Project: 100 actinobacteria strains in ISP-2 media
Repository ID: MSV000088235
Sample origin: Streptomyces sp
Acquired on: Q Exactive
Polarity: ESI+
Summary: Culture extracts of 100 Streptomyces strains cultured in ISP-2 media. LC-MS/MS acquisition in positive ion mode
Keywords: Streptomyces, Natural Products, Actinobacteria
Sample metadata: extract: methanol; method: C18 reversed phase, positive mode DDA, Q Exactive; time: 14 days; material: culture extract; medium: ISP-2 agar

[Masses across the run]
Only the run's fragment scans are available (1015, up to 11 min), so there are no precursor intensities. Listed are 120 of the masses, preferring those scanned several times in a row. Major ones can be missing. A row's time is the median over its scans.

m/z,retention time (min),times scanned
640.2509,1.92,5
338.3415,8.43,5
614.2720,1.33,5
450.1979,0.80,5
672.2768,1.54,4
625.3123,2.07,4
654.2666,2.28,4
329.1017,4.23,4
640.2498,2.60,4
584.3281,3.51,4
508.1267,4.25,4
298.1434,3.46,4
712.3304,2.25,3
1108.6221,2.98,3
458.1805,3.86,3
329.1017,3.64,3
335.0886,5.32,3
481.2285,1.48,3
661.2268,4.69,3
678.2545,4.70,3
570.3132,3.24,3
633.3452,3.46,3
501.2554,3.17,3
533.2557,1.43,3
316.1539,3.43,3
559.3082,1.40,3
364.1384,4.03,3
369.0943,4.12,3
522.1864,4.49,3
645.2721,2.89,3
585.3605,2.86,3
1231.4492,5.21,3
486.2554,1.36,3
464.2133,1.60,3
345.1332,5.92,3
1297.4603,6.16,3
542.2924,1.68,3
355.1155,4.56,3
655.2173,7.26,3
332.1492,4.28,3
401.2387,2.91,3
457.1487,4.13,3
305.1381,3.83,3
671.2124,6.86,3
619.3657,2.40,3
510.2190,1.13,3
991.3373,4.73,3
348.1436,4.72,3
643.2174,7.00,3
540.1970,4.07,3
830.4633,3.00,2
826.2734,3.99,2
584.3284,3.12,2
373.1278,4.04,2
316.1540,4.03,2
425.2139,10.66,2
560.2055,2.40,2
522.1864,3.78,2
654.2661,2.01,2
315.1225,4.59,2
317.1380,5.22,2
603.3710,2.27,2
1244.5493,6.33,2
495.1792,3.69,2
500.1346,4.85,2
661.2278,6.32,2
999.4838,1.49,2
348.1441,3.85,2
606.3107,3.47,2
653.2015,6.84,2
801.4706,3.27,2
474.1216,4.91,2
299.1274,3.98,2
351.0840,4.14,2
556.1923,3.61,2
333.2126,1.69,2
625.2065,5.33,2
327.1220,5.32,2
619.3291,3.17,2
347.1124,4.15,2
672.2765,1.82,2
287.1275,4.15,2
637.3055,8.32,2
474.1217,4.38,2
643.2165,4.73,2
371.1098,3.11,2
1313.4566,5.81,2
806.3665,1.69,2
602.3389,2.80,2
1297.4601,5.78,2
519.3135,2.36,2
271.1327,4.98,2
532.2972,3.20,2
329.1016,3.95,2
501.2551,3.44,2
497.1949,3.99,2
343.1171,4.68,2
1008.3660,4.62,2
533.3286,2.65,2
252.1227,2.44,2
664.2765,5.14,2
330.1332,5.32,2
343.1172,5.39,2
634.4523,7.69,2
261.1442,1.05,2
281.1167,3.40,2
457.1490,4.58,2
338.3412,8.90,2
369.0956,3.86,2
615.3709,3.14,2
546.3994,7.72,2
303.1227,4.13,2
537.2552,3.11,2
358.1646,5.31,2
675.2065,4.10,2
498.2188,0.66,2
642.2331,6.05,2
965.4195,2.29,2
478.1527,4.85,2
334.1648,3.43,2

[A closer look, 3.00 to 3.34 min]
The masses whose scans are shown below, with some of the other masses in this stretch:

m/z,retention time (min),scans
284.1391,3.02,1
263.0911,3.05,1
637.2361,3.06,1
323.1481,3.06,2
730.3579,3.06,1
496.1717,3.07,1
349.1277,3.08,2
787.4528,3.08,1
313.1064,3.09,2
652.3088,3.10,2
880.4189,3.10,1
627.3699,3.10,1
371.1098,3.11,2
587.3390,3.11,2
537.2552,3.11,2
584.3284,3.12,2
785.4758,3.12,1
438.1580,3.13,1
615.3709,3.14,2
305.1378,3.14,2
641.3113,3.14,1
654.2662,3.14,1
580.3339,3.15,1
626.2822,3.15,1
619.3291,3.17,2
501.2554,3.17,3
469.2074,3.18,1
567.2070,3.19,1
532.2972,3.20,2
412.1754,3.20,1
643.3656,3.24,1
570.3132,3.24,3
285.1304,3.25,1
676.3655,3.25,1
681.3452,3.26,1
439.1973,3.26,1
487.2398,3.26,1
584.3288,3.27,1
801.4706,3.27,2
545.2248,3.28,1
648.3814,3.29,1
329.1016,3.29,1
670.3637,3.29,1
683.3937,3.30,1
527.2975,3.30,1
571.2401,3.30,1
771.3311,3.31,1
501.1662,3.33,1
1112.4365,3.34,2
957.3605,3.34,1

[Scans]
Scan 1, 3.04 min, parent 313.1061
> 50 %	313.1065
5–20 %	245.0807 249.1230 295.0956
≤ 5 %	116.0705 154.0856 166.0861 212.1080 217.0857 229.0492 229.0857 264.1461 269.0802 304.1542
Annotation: Ion formula probably C18H17O5+.
Fragment ions: 313.1065 = C18H17O5+ (precursor); 295.0956 = C18H15O4+ (H2O lost); 269.0802 = C16H13O4+ (C2H4O lost); 245.0807 = C14H13O4+ (C4H4O lost); 229.0857 = C14H13O3+ (C4H4O2 lost); 229.0492 = C13H9O4+ (C5H8O lost); 217.0857 = C13H13O3+ (C5H4O2 lost)

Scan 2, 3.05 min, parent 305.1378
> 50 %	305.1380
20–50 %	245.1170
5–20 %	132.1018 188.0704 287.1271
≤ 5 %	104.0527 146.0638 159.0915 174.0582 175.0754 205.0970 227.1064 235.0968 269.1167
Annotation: The ion is C17H21O5+.
Fragment ions: 305.1380 = C17H21O5+ (precursor); 287.1271 = C17H19O4+ (H2O lost); 269.1167 = C17H17O3+ (2 H2O lost); 245.1170 = C15H17O3+ (C2H4O2 lost); 235.0968 = C13H15O4+ (C4H6O lost); 227.1064 = C15H15O2+ (C2H6O3 lost); 175.0754 = C11H11O2+ (C6H10O3 lost)

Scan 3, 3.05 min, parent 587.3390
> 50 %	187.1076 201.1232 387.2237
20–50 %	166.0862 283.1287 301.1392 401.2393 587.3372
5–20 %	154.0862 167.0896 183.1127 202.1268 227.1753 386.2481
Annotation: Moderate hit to desmethylenylnocardamine, O=C1CCC(=O)N(O)CCCCCNC(=O)CCC(=O)N(O)CCCCNC(=O)CCC(=O)N(O)CCCCCN1; C26H46N6O9 as [M+H]+. The formula is firmer than the structure. Class: Macrolactams.
Fragment ions: 587.3372 = C26H47N6O9+ (precursor); 401.2393 = C18H33N4O6+ (C8H14N2O3 lost); 387.2237 = C17H31N4O6+; 201.1232 = C9H17N2O3+; 187.1076 = C8H15N2O3+; 183.1127 = C9H15N2O2+; 166.0862 = C9H12NO2+; 154.0862 = C8H12NO2+

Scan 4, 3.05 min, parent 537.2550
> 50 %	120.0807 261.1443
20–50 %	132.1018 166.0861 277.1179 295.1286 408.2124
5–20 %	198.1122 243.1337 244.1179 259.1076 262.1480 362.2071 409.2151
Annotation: Ion C25H37N4O9+, likely [M+H]+ of C25H36N4O9; structure open. Likely class: Carboxylic acids and derivatives.
Fragment ions: 408.2124 = C20H30N3O6+ (C5H7NO3 lost); 362.2071 = C19H28N3O4+ (C6H9NO5 lost); 295.1286 = C14H19N2O5+; 277.1179 = C14H17N2O4+; 261.1443 = C11H21N2O5+; 259.1076 = C14H15N2O3+; 244.1179 = C11H18NO5+; 243.1337 = C11H19N2O4+; 198.1122 = C10H16NO3+; 166.0861 = C9H12NO2+; 132.1018 = C6H14NO2+; 120.0807 = C8H10N+

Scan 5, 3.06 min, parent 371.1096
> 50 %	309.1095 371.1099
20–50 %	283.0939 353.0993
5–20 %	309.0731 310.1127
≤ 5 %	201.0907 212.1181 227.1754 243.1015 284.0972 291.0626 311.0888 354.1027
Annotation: Ion C18H20NaO7+, likely [M+Na]+ of C18H20O7; structure open.
Fragment ions: 371.1099 = C18H20NaO7+ (precursor); 353.0993 = C18H18NaO6+ (H2O lost); 309.1095 = C17H18NaO4+ (CH2O3 lost); 309.0731 = C16H14NaO5+ (C2H6O2 lost); 283.0939 = C15H16NaO4+ (C3H4O3 lost); 243.1015 = C15H15O3+ (C3H5NaO4 lost)

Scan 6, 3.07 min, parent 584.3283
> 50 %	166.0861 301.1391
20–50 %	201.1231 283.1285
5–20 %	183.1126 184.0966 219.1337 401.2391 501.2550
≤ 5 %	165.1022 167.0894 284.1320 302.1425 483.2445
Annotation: The ion is C27H46N5O9+.
Fragment ions: 501.2550 = C22H37N4O9+ (C5H9N lost); 401.2391 = C18H33N4O6+ (C9H13NO3 lost); 301.1391 = C13H21N2O6+; 283.1285 = C13H19N2O5+; 219.1337 = C9H19N2O4+; 201.1231 = C9H17N2O3+; 184.0966 = C9H14NO3+; 183.1126 = C9H15N2O2+; 166.0861 = C9H12NO2+

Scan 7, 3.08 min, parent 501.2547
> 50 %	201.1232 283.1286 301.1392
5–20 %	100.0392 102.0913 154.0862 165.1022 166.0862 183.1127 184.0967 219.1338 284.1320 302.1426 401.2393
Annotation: Ion C22H37N4O9+, likely [M+H]+ of C22H36N4O9; structure open.
Fragment ions: 401.2393 = C18H33N4O6+ (C4H4O3 lost); 301.1392 = C13H21N2O6+; 283.1286 = C13H19N2O5+; 219.1338 = C9H19N2O4+; 201.1232 = C9H17N2O3+; 184.0967 = C9H14NO3+; 183.1127 = C9H15N2O2+; 166.0862 = C9H12NO2+; 165.1022 = C9H13N2O+; 154.0862 = C8H12NO2+; 102.0913 = C5H12NO+; 100.0392 = C4H6NO2+
Ranked candidates for C22H36N4O9 [M+H]+: 0.16 O=C1CCC(=O)OC(=O)CCC(=O)N(O)CCCCCNC(=O)CCC(=O)N(O)CCCCCN1 (in silico); 0.84 other

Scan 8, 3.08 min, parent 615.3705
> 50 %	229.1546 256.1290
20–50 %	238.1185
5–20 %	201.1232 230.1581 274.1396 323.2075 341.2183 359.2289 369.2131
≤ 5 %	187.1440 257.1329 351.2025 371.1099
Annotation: Ion formula probably C28H51N6O9+. Likely class: Polypeptides.
Fragment ions: 359.2289 = C16H31N4O5+; 274.1396 = C11H20N3O5+; 256.1290 = C11H18N3O4+; 238.1185 = C11H16N3O3+; 229.1546 = C11H21N2O3+; 201.1232 = C9H17N2O3+; 187.1440 = C9H19N2O2+
Ranked candidates for C28H50N6O9 [M+H]+: 0.11 CCC(C)C(NC(=O)C(CC(C)C)NC(=O)C(NC(=O)C(NC(=O)C(C)N)C(C)O)C(C)O)C(=O)N1CCCC1C(=O)O (in silico); 0.04 CC(C)CC(NC(=O)C(CO)NC(=O)C(N)CO)C(=O)NC(C(=O)NC(CC(C)C)C(=O)N1CCCC1C(=O)O)C(C)C; 0.85 other

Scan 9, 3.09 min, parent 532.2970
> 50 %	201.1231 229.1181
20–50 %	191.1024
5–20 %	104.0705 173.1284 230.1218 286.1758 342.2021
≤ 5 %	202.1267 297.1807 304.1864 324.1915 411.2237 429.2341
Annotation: Ion C23H42N5O9+, likely [M+H]+ of C23H41N5O9; structure open.
Fragment ions: 429.2341 = C19H33N4O7+ (C4H9NO2 lost); 342.2021 = C16H28N3O5+ (C7H14N2O4 lost); 304.1864 = C13H26N3O5+; 297.1807 = C15H25N2O4+; 286.1758 = C13H24N3O4+; 229.1181 = C10H17N2O4+; 201.1231 = C9H17N2O3+; 191.1024 = C7H15N2O4+; 173.1284 = C8H17N2O2+; 104.0705 = C4H10NO2+

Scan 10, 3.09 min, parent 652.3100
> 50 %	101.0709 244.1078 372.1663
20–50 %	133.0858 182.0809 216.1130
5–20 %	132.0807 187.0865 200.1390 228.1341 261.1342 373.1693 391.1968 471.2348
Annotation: Ion C32H42N7O8+, likely [M+H]+ of C32H41N7O8; structure open. Likely class: Carboxylic acids and derivatives.
Fragment ions: 471.2348 = C23H31N6O5+ (C9H11NO3 lost); 391.1968 = C19H27N4O5+; 244.1078 = C13H14N3O2+; 228.1341 = C10H18N3O3+; 216.1130 = C12H14N3O+; 200.1390 = C9H18N3O2+; 187.0865 = C11H11N2O+; 182.0809 = C9H12NO3+; 132.0807 = C9H10N+; 101.0709 = C4H9N2O+
Ranked candidates for C32H41N7O8 [M+H]+: 0.10 CC(C)C(NC(=O)C(CCC(N)=O)NC(=O)C(Cc1c[nH]c2ccccc12)NC(=O)CN)C(=O)NC(Cc1ccc(O)cc1)C(=O)O (in silico); 0.90 other

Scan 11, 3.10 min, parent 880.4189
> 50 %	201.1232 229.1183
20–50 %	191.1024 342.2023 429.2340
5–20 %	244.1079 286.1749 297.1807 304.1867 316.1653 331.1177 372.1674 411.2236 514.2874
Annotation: Unassigned.

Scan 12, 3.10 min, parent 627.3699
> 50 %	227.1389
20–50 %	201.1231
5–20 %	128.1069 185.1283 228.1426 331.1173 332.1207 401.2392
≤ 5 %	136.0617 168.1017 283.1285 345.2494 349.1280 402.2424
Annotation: Ion C29H51N6O9+, likely [M+H]+ of C29H50N6O9; structure open. A better scan would help confirm this.
Fragment ions: 401.2392 = C18H33N4O6+; 283.1285 = C13H19N2O5+; 227.1389 = C11H19N2O3+; 201.1231 = C9H17N2O3+; 185.1283 = C9H17N2O2+; 136.0617 = C5H6N5+; 128.1069 = C7H14NO+
Ranked candidates for C29H50N6O9 [M+H]+: 0.05 CCC(C)C(NC(=O)C1CCCN1C(=O)C(N)C(C)C)C(=O)NC(C(=O)N1CCCC1C(=O)NC(C(=O)O)C(C)O)C(C)O; 0.04 CCC(C)C(NC(=O)C1CCCN1C(=O)C(CC(C)C)NC(=O)CN)C(=O)NC(CCC(=O)O)C(=O)NC(C(=O)O)C(C)C (in silico); 0.04 CC(C)CC(NC(=O)C(CC(C)C)NC(=O)C1CCCN1C(=O)C1CCCN1C(=O)C(N)CO)C(=O)NC(C(=O)O)C(C)O; 0.03 CC(C)CC(NC(=O)C(CC(=O)O)NC(=O)C(CC(C)C)NC(=O)C(CC(C)C)NC(=O)CNC(=O)C1CCCN1)C(=O)O; 0.84 other

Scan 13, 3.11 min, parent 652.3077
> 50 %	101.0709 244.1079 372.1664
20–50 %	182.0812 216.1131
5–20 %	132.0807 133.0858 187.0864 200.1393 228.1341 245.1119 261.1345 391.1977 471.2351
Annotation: Ion C32H42N7O8+, likely [M+H]+ of C32H41N7O8; structure open. Likely class: Carboxylic acids and derivatives.
Fragment ions: 471.2351 = C23H31N6O5+ (C9H11NO3 lost); 391.1977 = C19H27N4O5+; 261.1345 = C13H17N4O2+; 244.1079 = C13H14N3O2+; 228.1341 = C10H18N3O3+; 216.1131 = C12H14N3O+; 200.1393 = C9H18N3O2+; 187.0864 = C11H11N2O+; 182.0812 = C9H12NO3+; 132.0807 = C9H10N+; 101.0709 = C4H9N2O+
Ranked candidates for C32H41N7O8 [M+H]+: 0.10 CC(C)C(NC(=O)C(CCC(N)=O)NC(=O)C(Cc1c[nH]c2ccccc12)NC(=O)CN)C(=O)NC(Cc1ccc(O)cc1)C(=O)O (in silico); 0.90 other

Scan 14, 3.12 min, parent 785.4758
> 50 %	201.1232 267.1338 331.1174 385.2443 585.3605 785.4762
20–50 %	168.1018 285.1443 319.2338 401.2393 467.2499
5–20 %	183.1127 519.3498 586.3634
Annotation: Ion C36H65N8O11+, likely [M+H]+ of C36H64N8O11; structure open. Likely class: Macrolactams.
Fragment ions: 785.4762 = C36H65N8O11+ (precursor); 519.3498 = C23H47N6O7+; 267.1338 = C13H19N2O4+; 201.1232 = C9H17N2O3+; 183.1127 = C9H15N2O2+; 168.1018 = C9H14NO2+

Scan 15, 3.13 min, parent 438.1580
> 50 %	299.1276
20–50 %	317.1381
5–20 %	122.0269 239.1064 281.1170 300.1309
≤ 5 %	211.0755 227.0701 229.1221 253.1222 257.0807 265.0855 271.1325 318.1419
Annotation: Ion formula probably C21H28NO7S+.
Fragment ions: 317.1381 = C18H21O5+ (C3H7NO2S lost); 299.1276 = C18H19O4+ (C3H9NO3S lost); 281.1170 = C18H17O3+; 253.1222 = C17H17O2+ (C4H11NO5S lost); 239.1064 = C16H15O2+ (C5H13NO5S lost); 122.0269 = C3H8NO2S+

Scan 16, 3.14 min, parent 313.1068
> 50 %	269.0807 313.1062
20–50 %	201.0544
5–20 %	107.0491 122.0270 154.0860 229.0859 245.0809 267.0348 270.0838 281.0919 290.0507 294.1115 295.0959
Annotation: The ion is C18H17O5+.
Fragment ions: 313.1062 = C18H17O5+ (precursor); 295.0959 = C18H15O4+ (H2O lost); 269.0807 = C16H13O4+ (C2H4O lost); 245.0809 = C14H13O4+ (C4H4O lost); 229.0859 = C14H13O3+ (C4H4O2 lost); 201.0544 = C12H9O3+ (C6H8O2 lost); 107.0491 = C7H7O+

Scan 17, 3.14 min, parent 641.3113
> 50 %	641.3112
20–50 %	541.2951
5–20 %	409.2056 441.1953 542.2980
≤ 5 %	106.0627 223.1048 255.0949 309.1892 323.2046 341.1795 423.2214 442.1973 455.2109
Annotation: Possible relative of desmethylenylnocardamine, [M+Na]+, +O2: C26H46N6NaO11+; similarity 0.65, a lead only.

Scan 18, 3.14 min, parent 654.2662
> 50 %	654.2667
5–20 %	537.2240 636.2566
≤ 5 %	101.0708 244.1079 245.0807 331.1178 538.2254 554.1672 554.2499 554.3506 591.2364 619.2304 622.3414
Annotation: Mass differences fit H2O to 636.2566, H2O + NH3 to 619.2304. Low-mass fragments fit 101.0708 C4H9N2O+.

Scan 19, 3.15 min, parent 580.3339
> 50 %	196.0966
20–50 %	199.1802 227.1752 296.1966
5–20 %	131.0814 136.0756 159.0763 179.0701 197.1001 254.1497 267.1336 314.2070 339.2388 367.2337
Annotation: Ion formula probably C28H46N5O8+.
Fragment ions: 314.2070 = C15H28N3O4+; 296.1966 = C15H26N3O3+; 267.1336 = C13H19N2O4+; 254.1497 = C12H20N3O3+; 227.1752 = C12H23N2O2+; 199.1802 = C11H23N2O+; 196.0966 = C10H14NO3+; 179.0701 = C10H11O3+; 159.0763 = C6H11N2O3+; 136.0756 = C8H10NO+; 131.0814 = C5H11N2O2+

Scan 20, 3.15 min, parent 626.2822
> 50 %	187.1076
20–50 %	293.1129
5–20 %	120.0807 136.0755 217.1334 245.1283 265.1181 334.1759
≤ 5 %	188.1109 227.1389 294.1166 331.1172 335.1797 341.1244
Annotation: Low-mass fragments fit 136.0755 C8H10NO+, 120.0807 C8H10N+.

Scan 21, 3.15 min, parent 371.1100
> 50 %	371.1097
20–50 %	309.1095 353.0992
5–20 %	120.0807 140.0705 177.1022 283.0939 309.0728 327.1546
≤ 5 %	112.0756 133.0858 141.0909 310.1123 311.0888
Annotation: Mass differences fit H2O to 353.0992, C2H4O2 to 311.0888. Low-mass fragments fit 141.0909 C8H13O2+, 140.0705 C7H10NO2+, 133.0858 C6H13O3+, 120.0807 C8H10N+, 112.0756 C6H10NO+.

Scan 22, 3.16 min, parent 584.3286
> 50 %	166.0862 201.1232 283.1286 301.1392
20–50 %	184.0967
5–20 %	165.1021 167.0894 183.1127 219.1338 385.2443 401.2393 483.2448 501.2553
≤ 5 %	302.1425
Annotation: The ion is C27H46N5O9+.
Fragment ions: 501.2553 = C22H37N4O9+ (C5H9N lost); 483.2448 = C22H35N4O8+ (C5H11NO lost); 401.2393 = C18H33N4O6+ (C9H13NO3 lost); 301.1392 = C13H21N2O6+; 283.1286 = C13H19N2O5+; 219.1338 = C9H19N2O4+; 201.1232 = C9H17N2O3+; 184.0967 = C9H14NO3+; 183.1127 = C9H15N2O2+; 166.0862 = C9H12NO2+; 165.1021 = C9H13N2O+

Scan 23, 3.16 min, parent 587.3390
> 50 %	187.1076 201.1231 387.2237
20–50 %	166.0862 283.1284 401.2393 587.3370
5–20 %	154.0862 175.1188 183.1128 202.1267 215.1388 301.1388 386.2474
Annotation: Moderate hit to desmethylenylnocardamine, O=C1CCC(=O)N(O)CCCCCNC(=O)CCC(=O)N(O)CCCCNC(=O)CCC(=O)N(O)CCCCCN1; C26H46N6O9 as [M+H]+. The formula is firmer than the structure. Class: Macrolactams.
Fragment ions: 587.3370 = C26H47N6O9+ (precursor); 401.2393 = C18H33N4O6+ (C8H14N2O3 lost); 387.2237 = C17H31N4O6+; 301.1388 = C13H21N2O6+; 283.1284 = C13H19N2O5+; 201.1231 = C9H17N2O3+; 187.1076 = C8H15N2O3+; 183.1128 = C9H15N2O2+; 166.0862 = C9H12NO2+; 154.0862 = C8H12NO2+

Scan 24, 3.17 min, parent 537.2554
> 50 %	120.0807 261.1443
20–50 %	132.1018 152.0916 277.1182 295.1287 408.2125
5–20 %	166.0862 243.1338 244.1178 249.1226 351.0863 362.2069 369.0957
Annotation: Ion C25H37N4O9+, likely [M+H]+ of C25H36N4O9; structure open. Likely class: Carboxylic acids and derivatives.
Fragment ions: 408.2125 = C20H30N3O6+ (C5H7NO3 lost); 362.2069 = C19H28N3O4+ (C6H9NO5 lost); 295.1287 = C14H19N2O5+; 277.1182 = C14H17N2O4+; 261.1443 = C11H21N2O5+; 249.1226 = C13H17N2O3+; 244.1178 = C11H18NO5+; 243.1338 = C11H19N2O4+; 166.0862 = C9H12NO2+; 152.0916 = C5H14NO4+; 132.1018 = C6H14NO2+; 120.0807 = C8H10N+

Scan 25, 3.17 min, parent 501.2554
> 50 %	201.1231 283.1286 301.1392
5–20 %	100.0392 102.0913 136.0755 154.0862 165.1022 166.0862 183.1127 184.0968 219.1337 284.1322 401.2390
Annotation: Ion C22H37N4O9+, likely [M+H]+ of C22H36N4O9; structure open.
Fragment ions: 401.2390 = C18H33N4O6+ (C4H4O3 lost); 301.1392 = C13H21N2O6+; 283.1286 = C13H19N2O5+; 219.1337 = C9H19N2O4+; 201.1231 = C9H17N2O3+; 184.0968 = C9H14NO3+; 183.1127 = C9H15N2O2+; 166.0862 = C9H12NO2+; 165.1022 = C9H13N2O+; 154.0862 = C8H12NO2+; 136.0755 = C8H10NO+; 102.0913 = C5H12NO+; 100.0392 = C4H6NO2+
Ranked candidates for C22H36N4O9 [M+H]+: 0.17 O=C1CCC(=O)OC(=O)CCC(=O)N(O)CCCCCNC(=O)CCC(=O)N(O)CCCCCN1 (in silico); 0.83 other

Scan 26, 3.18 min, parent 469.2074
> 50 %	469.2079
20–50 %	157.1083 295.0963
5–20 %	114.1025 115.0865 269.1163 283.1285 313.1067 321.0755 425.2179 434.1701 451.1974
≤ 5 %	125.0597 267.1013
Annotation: Ion C24H29N4O6+, likely [M+H]+ of C24H28N4O6; structure open.
Fragment ions: 469.2079 = C24H29N4O6+ (precursor); 451.1974 = C24H27N4O5+ (H2O lost); 434.1701 = C24H24N3O5+ (H2O + NH3 lost); 425.2179 = C23H29N4O4+ (CO2 lost); 321.0755 = C19H13O5+ (C5H16N4O lost); 313.1067 = C18H17O5+ (C6H12N4O lost); 295.0963 = C18H15O4+ (C6H14N4O2 lost); 283.1285 = C13H19N2O5+ (C11H10N2O lost); 269.1163 = C17H17O3+; 267.1013 = C17H15O3+; 157.1083 = C6H13N4O+; 125.0597 = C7H9O2+; 115.0865 = C5H11N2O+; 114.1025 = C5H12N3+

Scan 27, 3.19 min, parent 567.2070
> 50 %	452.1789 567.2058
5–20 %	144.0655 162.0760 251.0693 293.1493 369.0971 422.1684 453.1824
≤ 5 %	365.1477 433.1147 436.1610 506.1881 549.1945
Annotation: Low-mass fragments fit 162.0760 C6H12NO4+, 144.0655 C6H10NO3+.

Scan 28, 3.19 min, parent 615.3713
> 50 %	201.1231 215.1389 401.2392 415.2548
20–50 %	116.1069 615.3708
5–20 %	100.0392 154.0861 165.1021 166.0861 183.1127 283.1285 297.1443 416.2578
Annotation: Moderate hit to Desferrioxamine X3, O=C1CCC(=O)N(O)CCCCCCNC(=O)CCC(=O)N(O)CCCCCNC(=O)CCC(=O)N(O)CCCCCN1; C28H50N6O9 as [M+H]+. The formula is firmer than the structure. Class: Phenylpropanoids and polyketides > Macrolactams.
Fragment ions: 615.3708 = C28H51N6O9+ (precursor); 415.2548 = C19H35N4O6+; 401.2392 = C18H33N4O6+; 283.1285 = C13H19N2O5+; 215.1389 = C10H19N2O3+; 201.1231 = C9H17N2O3+; 183.1127 = C9H15N2O2+; 166.0861 = C9H12NO2+; 165.1021 = C9H13N2O+; 154.0861 = C8H12NO2+; 116.1069 = C6H14NO+; 100.0392 = C4H6NO2+

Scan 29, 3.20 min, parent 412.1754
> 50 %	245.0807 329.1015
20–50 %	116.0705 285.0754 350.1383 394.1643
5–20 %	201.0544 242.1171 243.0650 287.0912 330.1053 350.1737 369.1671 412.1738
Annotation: Ion formula probably C23H26NO6+.
Fragment ions: 412.1738 = C23H26NO6+ (precursor); 394.1643 = C23H24NO5+ (H2O lost); 350.1737 = C22H24NO3+ (CH2O3 lost); 350.1383 = C21H20NO4+ (C2H6O2 lost); 329.1015 = C18H17O6+ (C5H9N lost); 287.0912 = C16H15O5+ (C7H11NO lost); 285.0754 = C16H13O5+ (C7H13NO lost); 245.0807 = C14H13O4+ (C9H13NO2 lost); 243.0650 = C14H11O4+ (C9H15NO2 lost); 242.1171 = C15H16NO2+ (C8H10O4 lost); 201.0544 = C12H9O3+; 116.0705 = C5H10NO2+

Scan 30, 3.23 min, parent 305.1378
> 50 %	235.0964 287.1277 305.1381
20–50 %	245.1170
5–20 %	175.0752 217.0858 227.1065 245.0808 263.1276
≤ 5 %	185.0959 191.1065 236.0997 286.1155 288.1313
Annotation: Ion C17H21O5+, likely [M+H]+ of C17H20O5; structure open.
Fragment ions: 305.1381 = C17H21O5+ (precursor); 287.1277 = C17H19O4+ (H2O lost); 263.1276 = C15H19O4+ (C2H2O lost); 245.1170 = C15H17O3+ (C2H4O2 lost); 245.0808 = C14H13O4+ (C3H8O lost); 235.0964 = C13H15O4+ (C4H6O lost); 227.1065 = C15H15O2+ (C2H6O3 lost); 217.0858 = C13H13O3+ (C4H8O2 lost); 191.1065 = C12H15O2+ (C5H6O3 lost); 185.0959 = C13H13O+ (C4H8O4 lost); 175.0752 = C11H11O2+ (C6H10O3 lost)

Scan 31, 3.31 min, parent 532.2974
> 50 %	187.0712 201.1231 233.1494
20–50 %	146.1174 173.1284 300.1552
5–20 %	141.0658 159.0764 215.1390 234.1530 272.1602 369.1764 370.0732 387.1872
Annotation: Ion C23H42N5O9+, likely [M+H]+ of C23H41N5O9; structure open.
Fragment ions: 387.1872 = C16H27N4O7+ (C7H15NO2 lost); 369.1764 = C16H25N4O6+ (C7H17NO3 lost); 300.1552 = C13H22N3O5+; 272.1602 = C12H22N3O4+; 233.1494 = C10H21N2O4+; 215.1390 = C10H19N2O3+; 201.1231 = C9H17N2O3+; 187.0712 = C7H11N2O4+; 173.1284 = C8H17N2O2+; 159.0764 = C6H11N2O3+; 146.1174 = C7H16NO2+; 141.0658 = C6H9N2O2+

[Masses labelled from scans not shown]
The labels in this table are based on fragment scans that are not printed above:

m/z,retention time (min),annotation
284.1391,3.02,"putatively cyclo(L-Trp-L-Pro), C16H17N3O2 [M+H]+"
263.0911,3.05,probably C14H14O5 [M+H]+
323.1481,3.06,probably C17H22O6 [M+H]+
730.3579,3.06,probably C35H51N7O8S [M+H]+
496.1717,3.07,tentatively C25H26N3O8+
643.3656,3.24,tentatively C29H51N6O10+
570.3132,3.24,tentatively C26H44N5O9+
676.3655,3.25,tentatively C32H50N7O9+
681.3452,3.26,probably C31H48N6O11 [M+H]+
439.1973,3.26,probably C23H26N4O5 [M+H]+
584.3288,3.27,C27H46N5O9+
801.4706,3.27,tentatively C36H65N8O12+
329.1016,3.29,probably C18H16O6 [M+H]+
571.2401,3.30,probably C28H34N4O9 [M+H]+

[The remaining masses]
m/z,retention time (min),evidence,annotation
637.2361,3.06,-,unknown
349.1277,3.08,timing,probably [M+H]+ of the molecule that gives 371.1098 (C18H20O7)
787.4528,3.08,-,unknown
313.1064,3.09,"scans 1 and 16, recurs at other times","tentatively C18H17O5+ (perhaps background, or a peak's tail)"
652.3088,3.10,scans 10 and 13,probably C32H41N7O8 [M+H]+
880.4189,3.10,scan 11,unknown
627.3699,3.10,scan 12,probably C29H50N6O9 [M+H]+
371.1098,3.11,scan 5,probably C18H20O7 [M+Na]+
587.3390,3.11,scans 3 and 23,"tentatively desmethylenylnocardamine or an isomer, C26H46N6O9 [M+H]+"
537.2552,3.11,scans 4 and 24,probably C25H36N4O9 [M+H]+
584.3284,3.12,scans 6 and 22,C27H46N5O9+
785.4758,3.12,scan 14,probably C36H64N8O11 [M+H]+
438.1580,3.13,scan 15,tentatively C21H28NO7S+
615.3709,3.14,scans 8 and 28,"tentatively Desferrioxamine X3 or an isomer, C28H50N6O9 [M+H]+"
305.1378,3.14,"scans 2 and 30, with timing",probably [M+H-H2O]+ of the molecule that gives 323.1481 (C17H22O6)
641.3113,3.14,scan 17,unknown
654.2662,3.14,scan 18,unknown
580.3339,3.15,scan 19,tentatively C28H46N5O8+
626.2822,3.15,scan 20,unknown
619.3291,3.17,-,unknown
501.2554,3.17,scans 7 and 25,probably C22H36N4O9 [M+H]+
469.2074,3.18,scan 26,probably C24H28N4O6 [M+H]+
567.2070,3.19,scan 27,unknown
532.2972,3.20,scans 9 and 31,probably C23H41N5O9 [M+H]+
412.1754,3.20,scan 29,tentatively C23H26NO6+
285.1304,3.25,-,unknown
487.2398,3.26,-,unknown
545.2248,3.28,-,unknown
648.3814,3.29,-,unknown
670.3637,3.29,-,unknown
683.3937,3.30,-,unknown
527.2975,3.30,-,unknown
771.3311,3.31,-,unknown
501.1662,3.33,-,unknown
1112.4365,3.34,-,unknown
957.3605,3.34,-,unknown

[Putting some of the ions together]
- At 3.06 min, 2 masses probably come from one molecule, C17H22O6: 323.1481 [M+H]+ and 305.1378 [M+H-H2O]+.
- At 3.11 min, 2 masses probably come from one molecule, C18H20O7: 371.1098 [M+Na]+ and 349.1277 [M+H]+.